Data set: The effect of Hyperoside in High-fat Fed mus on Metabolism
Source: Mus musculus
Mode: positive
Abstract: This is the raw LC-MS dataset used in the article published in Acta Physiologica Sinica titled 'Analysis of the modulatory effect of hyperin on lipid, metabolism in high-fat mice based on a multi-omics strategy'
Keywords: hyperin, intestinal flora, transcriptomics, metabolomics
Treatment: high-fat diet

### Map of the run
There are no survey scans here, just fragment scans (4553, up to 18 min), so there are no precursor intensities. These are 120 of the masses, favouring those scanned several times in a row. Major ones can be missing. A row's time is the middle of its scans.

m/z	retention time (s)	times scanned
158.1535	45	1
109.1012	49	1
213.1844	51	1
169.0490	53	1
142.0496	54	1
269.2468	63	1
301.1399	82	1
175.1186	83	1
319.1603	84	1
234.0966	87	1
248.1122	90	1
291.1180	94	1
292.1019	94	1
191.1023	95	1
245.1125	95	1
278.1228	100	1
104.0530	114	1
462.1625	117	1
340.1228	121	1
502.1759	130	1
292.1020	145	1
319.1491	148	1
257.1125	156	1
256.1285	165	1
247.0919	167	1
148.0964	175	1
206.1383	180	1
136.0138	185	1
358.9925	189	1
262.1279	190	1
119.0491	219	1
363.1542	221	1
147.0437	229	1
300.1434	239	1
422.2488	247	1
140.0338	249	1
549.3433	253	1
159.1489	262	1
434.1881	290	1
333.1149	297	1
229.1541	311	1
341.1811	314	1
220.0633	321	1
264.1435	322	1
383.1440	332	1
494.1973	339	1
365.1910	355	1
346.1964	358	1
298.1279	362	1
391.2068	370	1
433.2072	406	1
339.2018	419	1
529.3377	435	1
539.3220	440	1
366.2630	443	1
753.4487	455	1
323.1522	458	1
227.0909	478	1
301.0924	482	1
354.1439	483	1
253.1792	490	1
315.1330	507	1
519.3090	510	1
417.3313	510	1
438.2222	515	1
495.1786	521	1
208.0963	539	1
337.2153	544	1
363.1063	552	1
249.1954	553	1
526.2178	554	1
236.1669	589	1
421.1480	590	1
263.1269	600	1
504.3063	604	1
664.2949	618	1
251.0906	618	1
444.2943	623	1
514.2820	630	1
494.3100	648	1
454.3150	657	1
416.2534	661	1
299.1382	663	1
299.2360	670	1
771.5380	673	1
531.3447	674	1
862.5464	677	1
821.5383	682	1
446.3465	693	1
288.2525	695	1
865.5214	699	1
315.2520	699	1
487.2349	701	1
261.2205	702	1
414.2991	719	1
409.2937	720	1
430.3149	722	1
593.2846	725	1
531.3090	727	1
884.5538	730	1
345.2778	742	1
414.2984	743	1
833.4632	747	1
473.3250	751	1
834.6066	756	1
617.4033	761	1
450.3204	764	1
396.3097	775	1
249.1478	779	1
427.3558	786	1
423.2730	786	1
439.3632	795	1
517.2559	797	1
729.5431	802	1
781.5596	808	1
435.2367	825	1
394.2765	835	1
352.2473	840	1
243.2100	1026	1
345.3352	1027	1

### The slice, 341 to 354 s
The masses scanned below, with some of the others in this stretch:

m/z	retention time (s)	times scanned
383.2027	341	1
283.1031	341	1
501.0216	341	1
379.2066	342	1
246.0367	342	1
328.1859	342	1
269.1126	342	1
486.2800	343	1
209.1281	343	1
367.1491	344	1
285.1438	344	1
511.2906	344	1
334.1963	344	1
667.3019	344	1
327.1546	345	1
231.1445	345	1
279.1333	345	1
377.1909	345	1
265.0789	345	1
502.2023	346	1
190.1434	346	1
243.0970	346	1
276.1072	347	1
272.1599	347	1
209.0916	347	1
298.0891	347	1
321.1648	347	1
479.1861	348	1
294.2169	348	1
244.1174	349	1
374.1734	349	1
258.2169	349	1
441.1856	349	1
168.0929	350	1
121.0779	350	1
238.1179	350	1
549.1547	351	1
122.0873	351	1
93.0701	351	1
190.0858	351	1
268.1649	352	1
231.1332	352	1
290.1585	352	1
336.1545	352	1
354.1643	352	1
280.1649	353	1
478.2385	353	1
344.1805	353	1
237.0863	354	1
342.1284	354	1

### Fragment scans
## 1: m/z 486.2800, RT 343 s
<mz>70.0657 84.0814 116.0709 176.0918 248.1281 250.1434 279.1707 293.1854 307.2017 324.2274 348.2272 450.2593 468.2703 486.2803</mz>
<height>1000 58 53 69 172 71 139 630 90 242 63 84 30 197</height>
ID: Neutral losses: C6H10O5 to 324.2274. Small ions: 116.0709 C5H10NO2+. Formula: undetermined. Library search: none.

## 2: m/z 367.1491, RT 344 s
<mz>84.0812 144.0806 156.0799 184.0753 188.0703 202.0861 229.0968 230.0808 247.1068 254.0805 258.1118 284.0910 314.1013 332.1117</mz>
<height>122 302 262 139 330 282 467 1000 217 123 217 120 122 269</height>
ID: [M+H]+ of C17H22N2O7; probably 1-beta-D-Glucopyranosyl-L-tryptophan, NC(Cc1cn(C2OC(CO)C(O)C(O)C2O)c2ccccc12)C(=O)O or a near isomer. (p = 0.74).
Annotated peaks:
  332.1117: C17H18NO6+
  314.1013: C17H16NO5+
  284.0910: C16H14NO4+
  258.1118: C15H16NO3+
  254.0805: C15H12NO3+
  247.1068: C13H15N2O3+
  230.0808: C13H12NO3+
  229.0968: C13H13N2O2+
  202.0861: C12H12NO2+
  188.0703: C11H10NO2+
  184.0753: C12H10NO+
  156.0799: C11H10N+
  144.0806: C10H10N+
  84.0812: C5H10N+

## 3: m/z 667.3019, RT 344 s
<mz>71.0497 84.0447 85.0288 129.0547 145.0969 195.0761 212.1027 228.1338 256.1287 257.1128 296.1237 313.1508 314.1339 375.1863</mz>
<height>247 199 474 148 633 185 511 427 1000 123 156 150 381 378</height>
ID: Small ions: 145.0969 C6H13N2O2+, 129.0547 C6H9O3+, 85.0288 C4H5O2+, 84.0447 C4H6NO+. Commonly read as 84.0447 (glutamate or glutamine fragment), though other structures fit. Tentative formulas, best first: C27H47N4O15+, score 0.10. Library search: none.

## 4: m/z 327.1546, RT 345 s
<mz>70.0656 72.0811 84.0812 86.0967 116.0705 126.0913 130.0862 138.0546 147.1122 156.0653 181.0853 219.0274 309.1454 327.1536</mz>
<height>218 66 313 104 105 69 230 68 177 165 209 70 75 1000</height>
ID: Tentative composition C15H23N2O6+. (p = 0.76).
Annotated peaks:
  327.1536: C15H23N2O6+ precursor
  181.0853: C10H13O3+
  156.0653: C7H10NO3+
  147.1122: C6H15N2O2+
  138.0546: C7H8NO2+
  130.0862: C6H12NO2+
  126.0913: C7H12NO+
  116.0705: C5H10NO2+
  86.0967: C5H12N+
  84.0812: C5H10N+
  72.0811: C4H10N+
  70.0656: C4H8N+
Possible structures for C15H22N2O6 [M+H]+ (probability):
  COC(=O)C1CCCN1C(=O)CC(=O)N1CCCC1C(=O)CO 0.14
  none of these 0.86

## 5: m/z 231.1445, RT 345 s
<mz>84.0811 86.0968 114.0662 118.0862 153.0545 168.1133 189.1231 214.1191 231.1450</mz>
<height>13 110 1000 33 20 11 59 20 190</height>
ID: C9H19N4O3+; most likely C9H18N4O3 as [M+H]+. No structure assigned. (p = 0.99).
Annotated peaks:
  231.1450: C9H19N4O3+ precursor
  189.1231: C8H17N2O3+
  114.0662: C4H8N3O+
  86.0968: C5H12N+
Possible structures for C9H18N4O3 [M+H]+ (probability):
  CC(C)C(NC(=O)CN(C)C(=N)N)C(=O)O 0.36
  CC(NC(=N)N)C(=O)NC(C(=O)O)C(C)C (in silico) 0.10
  none of these 0.54

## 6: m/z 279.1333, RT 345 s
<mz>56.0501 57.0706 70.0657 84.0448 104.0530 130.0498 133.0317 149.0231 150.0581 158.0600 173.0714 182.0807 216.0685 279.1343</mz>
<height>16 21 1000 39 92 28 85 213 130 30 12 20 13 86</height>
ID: C14H19N2O4+; most likely C14H18N2O4 as [M+H]+. No structure assigned. (p = 0.96). Class: Carboxylic acids and derivatives.
Annotated peaks:
  279.1343: C14H19N2O4+ precursor
  149.0231: C8H5O3+
  70.0657: C4H8N+
Possible structures for C14H18N2O4 [M+H]+ (probability):
  prolyltyrosine, O=C(O)C(Cc1ccc(O)cc1)NC(=O)C1CCCN1 0.49
  O=CN(C1CCCN1)C(Cc1ccc(O)cc1)C(=O)O 0.03
  none of these 0.48

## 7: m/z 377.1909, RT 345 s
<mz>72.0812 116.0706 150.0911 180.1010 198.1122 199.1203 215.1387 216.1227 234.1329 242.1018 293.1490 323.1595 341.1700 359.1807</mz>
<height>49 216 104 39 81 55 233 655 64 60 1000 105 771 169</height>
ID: C16H29N2O8+; most likely C16H28N2O8 as [M+H]+. No structure assigned. (p = 0.90).
Annotated peaks:
  359.1807: C16H27N2O7+
  341.1700: C16H25N2O6+
  323.1595: C16H23N2O5+
  293.1490: C15H21N2O4+
  242.1018: C11H16NO5+
  234.1329: C10H20NO5+
  216.1227: C10H18NO4+
  215.1387: C10H19N2O3+
  198.1122: C10H16NO3+
  150.0911: C9H12NO+
  116.0706: C5H10NO2+
  72.0812: C4H10N+
Possible structures for C16H28N2O8 [M+H]+ (probability):
  CC(C)C(NCC(=O)C(O)C(O)C(O)CO)C(=O)N1CCCC1C(=O)O (in silico) 0.09
  CC(C)C(NCC1(O)OC(CO)C(O)C1O)C(=O)N1CCCC1C(=O)O (in silico) 0.05
  none of these 0.86

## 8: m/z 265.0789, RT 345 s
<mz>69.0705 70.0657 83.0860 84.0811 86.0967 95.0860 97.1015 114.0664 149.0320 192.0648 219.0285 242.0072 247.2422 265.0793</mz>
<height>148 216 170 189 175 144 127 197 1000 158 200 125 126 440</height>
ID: C10H14N2NaO5+; most likely C10H14N2O5 as [M+Na]+. No structure assigned. (p = 0.80).
Annotated peaks:
  265.0793: C10H14N2NaO5+ precursor
  192.0648: C10H10NO3+
  149.0320: C5H6N2NaO2+
  97.1015: C7H13+
  95.0860: C7H11+
  86.0967: C5H12N+
  84.0811: C5H10N+
  83.0860: C6H11+
  70.0657: C4H8N+
  69.0705: C5H9+
Possible structures for C10H14N2O5 [M+Na]+ (probability):
  Thymidine, Cc1cn(C2CC(O)C(CO)O2)c(=O)[nH]c1=O 0.36
  none of these 0.64

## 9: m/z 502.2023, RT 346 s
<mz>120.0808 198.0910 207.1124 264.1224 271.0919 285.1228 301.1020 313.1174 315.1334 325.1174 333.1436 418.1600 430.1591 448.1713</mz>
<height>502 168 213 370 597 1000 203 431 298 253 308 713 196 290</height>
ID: Neutral losses: 3 H2O to 448.1713. Small ions: 120.0808 C8H10N+. Commonly read as 120.0808 (phenylalanine immonium), though other structures fit. Formula: undetermined. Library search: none.

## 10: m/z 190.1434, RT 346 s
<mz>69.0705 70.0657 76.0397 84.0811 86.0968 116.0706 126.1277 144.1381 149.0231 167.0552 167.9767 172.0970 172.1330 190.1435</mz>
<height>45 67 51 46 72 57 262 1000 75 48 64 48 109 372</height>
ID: C9H20NO3+; most likely C9H19NO3 as [M+H]+. No structure assigned. (p = 0.97).
Annotated peaks:
  190.1435: C9H20NO3+ precursor
  172.1330: C9H18NO2+
  144.1381: C8H18NO+
  126.1277: C8H16N+
  116.0706: C5H10NO2+
  86.0968: C5H12N+
  84.0811: C5H10N+
  76.0397: C2H6NO2+
  70.0657: C4H8N+
  69.0705: C5H9+
Possible structures for C9H19NO3 [M+H]+ (probability):
  2-(2-hydroxypropylamino)-3-methylpentanoic acid, CCC(C)C(NCC(C)O)C(=O)O 0.19
  2-(2-hydroxypropylamino)hexanoic acid, CCCCC(NCC(C)O)C(=O)O 0.13
  2-(2-hydroxypropylamino)-4-methylpentanoic acid, CC(C)CC(NCC(C)O)C(=O)O 0.04
  none of these 0.64

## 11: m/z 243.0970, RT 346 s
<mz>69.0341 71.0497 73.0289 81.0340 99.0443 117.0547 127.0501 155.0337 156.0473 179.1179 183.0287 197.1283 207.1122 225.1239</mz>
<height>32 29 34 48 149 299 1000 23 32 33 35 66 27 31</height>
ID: Appears at about the same time as scan 8, and the two masses fit one molecule, C10H14N2O5, as [M+Na]+ there and [M+H]+ here. [M+H]+ of Thymidine (C10H14N2O5); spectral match. Cc1cn(C2CC(O)C(CO)O2)c(=O)nc1O.
Annotated peaks:
  127.0501: C5H7N2O2+ (piece *n1cc(C)c(O)nc1=O)
  117.0547: C5H9O3+ (piece *C1CC(O)C(CO)O1)
  99.0443: C5H7O2+
  81.0340: C5H5O+
  73.0289: C3H5O2+
  71.0497: C4H7O+
  69.0341: C4H5O+

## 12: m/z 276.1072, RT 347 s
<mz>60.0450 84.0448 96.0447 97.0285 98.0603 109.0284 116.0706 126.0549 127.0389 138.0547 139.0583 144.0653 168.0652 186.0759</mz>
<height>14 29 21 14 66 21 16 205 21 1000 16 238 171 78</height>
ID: The ion is C11H18NO7+. (p = 1.00).
Annotated peaks:
  186.0759: C8H12NO4+
  168.0652: C8H10NO3+
  144.0653: C6H10NO3+
  138.0547: C7H8NO2+
  126.0549: C6H8NO2+
  98.0603: C5H8NO+

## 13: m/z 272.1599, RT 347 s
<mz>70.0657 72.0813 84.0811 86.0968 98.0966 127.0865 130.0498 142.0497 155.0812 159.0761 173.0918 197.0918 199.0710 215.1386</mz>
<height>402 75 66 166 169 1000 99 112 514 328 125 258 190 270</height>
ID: [M+H]+ of C12H21N3O4; a weak lead is Gly-Pro-Val, CC(C)C(NC(=O)C1CCCN1C(=O)CN)C(=O)O or something close to it. (p = 0.63).
Annotated peaks:
  215.1386: C10H19N2O3+
  199.0710: C8H11N2O4+
  197.0918: C9H13N2O3+
  173.0918: C7H13N2O3+
  159.0761: C6H11N2O3+
  155.0812: C7H11N2O2+
  142.0497: C6H8NO3+
  130.0498: C5H8NO3+
  127.0865: C6H11N2O+
  98.0966: C6H12N+
  86.0968: C5H12N+
  84.0811: C5H10N+
  72.0813: C4H10N+
  70.0657: C4H8N+

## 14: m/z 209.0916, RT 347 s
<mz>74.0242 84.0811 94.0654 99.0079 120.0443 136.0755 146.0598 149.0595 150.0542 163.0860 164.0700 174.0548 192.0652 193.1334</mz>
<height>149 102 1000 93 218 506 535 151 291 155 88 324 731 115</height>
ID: Kynurenine, C10H12N2O3, [M+H]+, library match (level 2). SMILES Nc1ccccc1C(=O)CC(N)C(=O)O.
Annotated peaks:
  192.0652: C10H10NO3+
  174.0548: C10H8NO2+
  164.0700: C9H10NO2+
  163.0860: C9H11N2O+
  150.0542: C8H8NO2+
  146.0598: C9H8NO+
  136.0755: C8H10NO+ (piece *CC(=O)c1ccccc1N)
  120.0443: C7H6NO+ (piece *C(=O)c1ccccc1N)
  99.0079: C4H3O3+
  94.0654: C6H8N+ (piece *c1ccccc1N)
  74.0242: C2H4NO2+

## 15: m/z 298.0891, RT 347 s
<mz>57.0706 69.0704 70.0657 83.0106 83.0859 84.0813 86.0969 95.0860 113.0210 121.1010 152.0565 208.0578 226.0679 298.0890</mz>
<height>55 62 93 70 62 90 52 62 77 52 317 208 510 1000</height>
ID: C11H17NNaO7+; most likely C11H17NO7 as [M+Na]+. No structure assigned. (p = 0.98).
Annotated peaks:
  298.0890: C11H17NNaO7+ precursor
  226.0679: C8H13NNaO5+
  208.0578: C8H11NNaO4+
  121.1010: C9H13+
  113.0210: C3H6NaO3+
  95.0860: C7H11+
  86.0969: C5H12N+
  84.0813: C5H10N+
  83.0859: C6H11+
  83.0106: C2H4NaO2+
  70.0657: C4H8N+
  69.0704: C5H9+
  57.0706: C4H9+
Possible structures for C11H17NO7 [M+Na]+ (probability):
  CC(O)=NC1C2OCC(O2)C(O)C1OC(C)C(=O)O 0.36
  CC(=O)NC1C2COC(O2)C(O)C1OC(C)C(=O)O 0.09
  C=CC(=O)OC(C(C=O)NC(C)=O)C(O)C(O)CO 0.07
  none of these 0.48

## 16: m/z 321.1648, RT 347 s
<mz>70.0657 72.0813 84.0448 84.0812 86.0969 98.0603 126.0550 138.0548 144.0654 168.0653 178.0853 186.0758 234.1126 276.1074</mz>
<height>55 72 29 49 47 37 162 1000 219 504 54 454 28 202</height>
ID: The ion is C13H25N2O7+. (p = 1.00).
Annotated peaks:
  276.1074: C11H18NO7+
  186.0758: C8H12NO4+
  178.0853: C10H12NO2+
  168.0653: C8H10NO3+
  144.0654: C6H10NO3+
  138.0548: C7H8NO2+
  126.0550: C6H8NO2+
  86.0969: C5H12N+
  84.0812: C5H10N+
  72.0813: C4H10N+
  70.0657: C4H8N+

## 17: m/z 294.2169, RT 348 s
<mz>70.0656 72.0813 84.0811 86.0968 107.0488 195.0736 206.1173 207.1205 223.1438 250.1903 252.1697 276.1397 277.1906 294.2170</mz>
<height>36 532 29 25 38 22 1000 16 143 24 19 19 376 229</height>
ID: The ion is C16H28N3O2+. (p = 1.00).
Annotated peaks:
  294.2170: C16H28N3O2+ precursor
  277.1906: C16H25N2O2+
  223.1438: C12H19N2O2+
  206.1173: C12H16NO2+
  72.0813: C4H10N+

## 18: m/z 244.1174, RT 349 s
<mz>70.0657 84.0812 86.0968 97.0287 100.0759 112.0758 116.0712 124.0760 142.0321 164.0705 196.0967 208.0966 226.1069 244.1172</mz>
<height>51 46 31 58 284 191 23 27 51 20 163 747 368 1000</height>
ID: The ion is C11H18NO5+. (p = 0.99). Class: Organooxygen compounds.
Annotated peaks:
  244.1172: C11H18NO5+ precursor
  226.1069: C11H16NO4+
  208.0966: C11H14NO3+
  196.0967: C10H14NO3+
  112.0758: C6H10NO+
  100.0759: C5H10NO+
  97.0287: C5H5O2+
  86.0968: C5H12N+
  84.0812: C5H10N+
  70.0657: C4H8N+
Possible structures for C11H19NO6 [M+H-H2O]+ (probability):
  O=C1CCCCN1CC1(O)OC(CO)C(O)C1O (in silico) 0.09
  O=C1CCCCN1CC1(O)OCC(O)C(O)C1O (in silico) 0.04
  none of these 0.87

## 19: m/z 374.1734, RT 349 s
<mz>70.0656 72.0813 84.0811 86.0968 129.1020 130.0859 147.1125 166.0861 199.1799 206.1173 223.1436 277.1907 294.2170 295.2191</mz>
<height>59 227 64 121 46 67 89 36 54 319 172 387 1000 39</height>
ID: C16H28N3O5S+; most likely C16H27N3O5S as [M+H]+. No structure assigned. (p = 0.90).
Annotated peaks:
  294.2170: C16H28N3O2+
  277.1907: C16H25N2O2+
  223.1436: C12H19N2O2+
  206.1173: C12H16NO2+
  199.1799: C11H23N2O+
  147.1125: C6H15N2O2+
  130.0859: C6H12NO2+
  129.1020: C6H13N2O+
  86.0968: C5H12N+
  84.0811: C5H10N+
  72.0813: C4H10N+
  70.0656: C4H8N+
Possible structures for C16H27N3O5S [M+H]+ (probability):
  NCCCCNCCCNC(=O)CCc1ccc(OS(=O)(=O)O)cc1 (in silico) 0.08
  NCCCCNCCCNC(=O)CCc1cccc(OS(=O)(=O)O)c1 (in silico) 0.08
  none of these 0.84

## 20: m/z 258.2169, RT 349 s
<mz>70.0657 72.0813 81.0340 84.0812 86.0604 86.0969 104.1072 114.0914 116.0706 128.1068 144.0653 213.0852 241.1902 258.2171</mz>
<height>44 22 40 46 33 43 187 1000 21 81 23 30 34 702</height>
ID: C13H28N3O2+; most likely C13H27N3O2 as [M+H]+. No structure assigned. (p = 0.93).
Annotated peaks:
  258.2171: C13H28N3O2+ precursor
  128.1068: C7H14NO+
  114.0914: C6H12NO+
  104.1072: C5H14NO+
  86.0969: C5H12N+
  84.0812: C5H10N+
  81.0340: C5H5O+
  70.0657: C4H8N+
Possible structures for C13H27N3O2 [M+H]+ (probability):
  N-[4-[3-(propanoylamino)propylamino]butyl]propanamide, CCC(=O)NCCCCNCCCNC(=O)CC 0.26
  none of these 0.74

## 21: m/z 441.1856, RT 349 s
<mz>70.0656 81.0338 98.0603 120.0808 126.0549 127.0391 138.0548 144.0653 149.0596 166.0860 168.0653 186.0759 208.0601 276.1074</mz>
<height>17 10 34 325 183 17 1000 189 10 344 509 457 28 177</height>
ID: C20H29N2O9+; most likely C20H28N2O9 as [M+H]+. No structure assigned. (p = 1.00).
Annotated peaks:
  276.1074: C11H18NO7+
  186.0759: C8H12NO4+
  168.0653: C8H10NO3+
  166.0860: C9H12NO2+
  144.0653: C6H10NO3+
  138.0548: C7H8NO2+
  126.0549: C6H8NO2+
  120.0808: C8H10N+

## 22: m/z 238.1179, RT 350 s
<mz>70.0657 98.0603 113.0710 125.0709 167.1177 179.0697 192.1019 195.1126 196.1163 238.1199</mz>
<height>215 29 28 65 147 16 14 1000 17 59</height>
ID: The ion is C11H16N3O3+. (p = 0.91).
Annotated peaks:
  238.1199: C11H16N3O3+ precursor
  195.1126: C10H15N2O2+
  167.1177: C9H15N2O+
  125.0709: C6H9N2O+
  70.0657: C4H8N+

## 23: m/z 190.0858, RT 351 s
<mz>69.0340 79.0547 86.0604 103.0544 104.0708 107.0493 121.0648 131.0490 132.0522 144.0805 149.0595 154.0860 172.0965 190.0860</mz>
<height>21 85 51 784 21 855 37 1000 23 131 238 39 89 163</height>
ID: The ion is C11H12NO2+. (p = 1.00).
Annotated peaks:
  190.0860: C11H12NO2+ precursor
  149.0595: C9H9O2+
  144.0805: C10H10N+
  131.0490: C9H7O+
  107.0493: C7H7O+
  103.0544: C8H7+
  86.0604: C4H8NO+
  79.0547: C6H7+

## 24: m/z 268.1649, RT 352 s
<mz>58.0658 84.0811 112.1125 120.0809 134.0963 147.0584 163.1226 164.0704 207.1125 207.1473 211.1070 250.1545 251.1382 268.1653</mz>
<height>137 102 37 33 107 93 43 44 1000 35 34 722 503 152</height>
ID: The ion is C13H22N3O3+. (p = 0.91).
Annotated peaks:
  268.1653: C13H22N3O3+ precursor
  251.1382: C13H19N2O3+
  250.1545: C13H20N3O2+
  207.1125: C11H15N2O2+
  164.0704: C9H10NO2+
  163.1226: C10H15N2+
  134.0963: C9H12N+
  84.0811: C5H10N+
  58.0658: C3H8N+

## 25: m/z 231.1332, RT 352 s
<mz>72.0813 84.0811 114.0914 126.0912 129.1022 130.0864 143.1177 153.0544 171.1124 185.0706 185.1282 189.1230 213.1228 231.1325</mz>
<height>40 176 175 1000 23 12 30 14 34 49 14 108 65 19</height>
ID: Likely N,N'-Diacetyl-lysine, CC(=O)NCCCCC(NC(C)=O)C(=O)O (C10H18N2O4, [M+H]+). (p = 0.75).
Annotated peaks:
  231.1325: C10H19N2O4+ precursor
  213.1228: C10H17N2O3+
  189.1230: C8H17N2O3+
  126.0912: C7H12NO+
  114.0914: C6H12NO+ (piece *CCCCNC(C)=O)
  84.0811: C5H10N+
Possible structures for C10H18N2O4 [M+H]+ (probability):
  N,N'-Diacetyl-lysine, CC(=O)NCCCCC(NC(C)=O)C(=O)O 0.75
  none of these 0.25

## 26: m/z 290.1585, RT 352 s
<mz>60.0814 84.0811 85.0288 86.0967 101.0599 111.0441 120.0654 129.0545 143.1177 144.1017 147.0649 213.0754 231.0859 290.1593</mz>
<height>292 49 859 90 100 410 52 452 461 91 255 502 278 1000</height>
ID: Fragments are those of a acylcarnitine. Mass fits CAR 6:1;O2, C13H23NO6, as [M+H]+. The places of the oxygens and of any double bond are not determined.
Annotated peaks:
  290.1593: C13H24NO6+ precursor
  231.0859: C10H15O6+
  213.0754: C10H13O5+
  147.0649: C6H11O4+
  144.1017: C7H14NO2+
  129.0545: C6H9O3+
  120.0654: C4H10NO3+
  111.0441: C6H7O2+
  101.0599: C5H9O2+
  86.0967: C5H12N+
  85.0288: C4H5O2+
  84.0811: C5H10N+
  60.0814: C3H10N+

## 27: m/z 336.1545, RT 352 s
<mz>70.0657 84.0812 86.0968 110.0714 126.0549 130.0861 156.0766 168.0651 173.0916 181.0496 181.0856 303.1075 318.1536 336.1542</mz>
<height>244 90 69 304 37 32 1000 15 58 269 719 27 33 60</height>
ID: C16H22N3O5+; most likely C16H21N3O5 as [M+H]+. No structure assigned. (p = 0.97).
Annotated peaks:
  336.1542: C16H22N3O5+ precursor
  181.0856: C10H13O3+
  181.0496: C9H9O4+
  173.0916: C7H13N2O3+
  156.0766: C6H10N3O2+
  110.0714: C5H8N3+
  86.0968: C5H12N+
  84.0812: C5H10N+
  70.0657: C4H8N+
Possible structures for C16H21N3O5 [M+H]+ (probability):
  COc1cc(C(C)NC(Cc2cnc[nH]2)C(=O)O)cc(OC)c1O (in silico) 0.15
  none of these 0.85

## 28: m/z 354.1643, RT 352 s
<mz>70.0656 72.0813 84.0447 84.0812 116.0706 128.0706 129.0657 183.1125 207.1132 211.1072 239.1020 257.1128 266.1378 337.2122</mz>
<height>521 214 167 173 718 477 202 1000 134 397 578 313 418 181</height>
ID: Small ions: 129.0657 C5H9N2O2+, 128.0706 C6H10NO2+, 116.0706 C5H10NO2+, 84.0812 C5H10N+, 84.0447 C4H6NO+. Commonly read as 84.0812 (lysine or pipecolate immonium), 84.0447 (glutamate or glutamine fragment), though other structures fit. Formula: undetermined. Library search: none.

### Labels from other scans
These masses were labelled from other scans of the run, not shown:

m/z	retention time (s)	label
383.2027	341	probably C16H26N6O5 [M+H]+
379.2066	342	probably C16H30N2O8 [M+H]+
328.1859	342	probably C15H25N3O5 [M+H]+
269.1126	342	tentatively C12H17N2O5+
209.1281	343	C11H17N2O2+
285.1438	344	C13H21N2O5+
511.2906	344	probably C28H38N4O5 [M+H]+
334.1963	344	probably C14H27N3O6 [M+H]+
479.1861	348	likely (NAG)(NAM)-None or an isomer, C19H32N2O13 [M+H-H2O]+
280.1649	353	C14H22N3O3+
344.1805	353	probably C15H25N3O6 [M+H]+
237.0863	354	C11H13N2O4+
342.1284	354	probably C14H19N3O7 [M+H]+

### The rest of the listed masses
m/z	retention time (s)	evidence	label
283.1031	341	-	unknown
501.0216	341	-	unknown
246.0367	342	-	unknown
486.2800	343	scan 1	unknown
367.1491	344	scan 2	likely 1-beta-D-Glucopyranosyl-L-tryptophan or an isomer, C17H22N2O7 [M+H]+
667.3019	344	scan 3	unknown
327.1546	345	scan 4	tentatively C15H23N2O6+
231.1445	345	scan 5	probably C9H18N4O3 [M+H]+
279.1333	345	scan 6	probably C14H18N2O4 [M+H]+
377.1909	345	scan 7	probably C16H28N2O8 [M+H]+
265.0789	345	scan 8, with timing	probably [M+Na]+ of the molecule that gives 243.0970 (putatively Thymidine)
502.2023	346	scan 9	unknown
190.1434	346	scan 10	probably C9H19NO3 [M+H]+
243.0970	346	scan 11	putatively Thymidine, C10H14N2O5 [M+H]+
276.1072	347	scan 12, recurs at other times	C11H18NO7+ (perhaps background, or a peak's tail)
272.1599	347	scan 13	tentatively Gly-Pro-Val or an isomer, C12H21N3O4 [M+H]+
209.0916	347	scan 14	putatively Kynurenine, C10H12N2O3 [M+H]+
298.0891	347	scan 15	probably C11H17NO7 [M+Na]+
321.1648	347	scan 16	C13H25N2O7+
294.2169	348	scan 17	C16H28N3O2+
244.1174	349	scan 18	C11H18NO5+
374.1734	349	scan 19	probably C16H27N3O5S [M+H]+
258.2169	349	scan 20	probably C13H27N3O2 [M+H]+
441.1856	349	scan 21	probably C20H28N2O9 [M+H]+
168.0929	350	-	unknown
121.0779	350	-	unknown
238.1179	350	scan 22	C11H16N3O3+
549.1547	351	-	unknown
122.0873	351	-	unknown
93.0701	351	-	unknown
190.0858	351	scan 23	C11H12NO2+
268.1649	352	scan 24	C13H22N3O3+
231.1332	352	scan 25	likely N,N'-Diacetyl-lysine, C10H18N2O4 [M+H]+
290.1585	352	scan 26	CAR 6:1;O2, C13H23NO6 [M+H]+
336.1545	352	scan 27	probably C16H21N3O5 [M+H]+
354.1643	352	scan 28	unknown
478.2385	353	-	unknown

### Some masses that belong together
- At 346 s, 2 masses probably come from one molecule, putatively Thymidine (C10H14N2O5): 243.0970 [M+H]+ and 265.0789 [M+Na]+.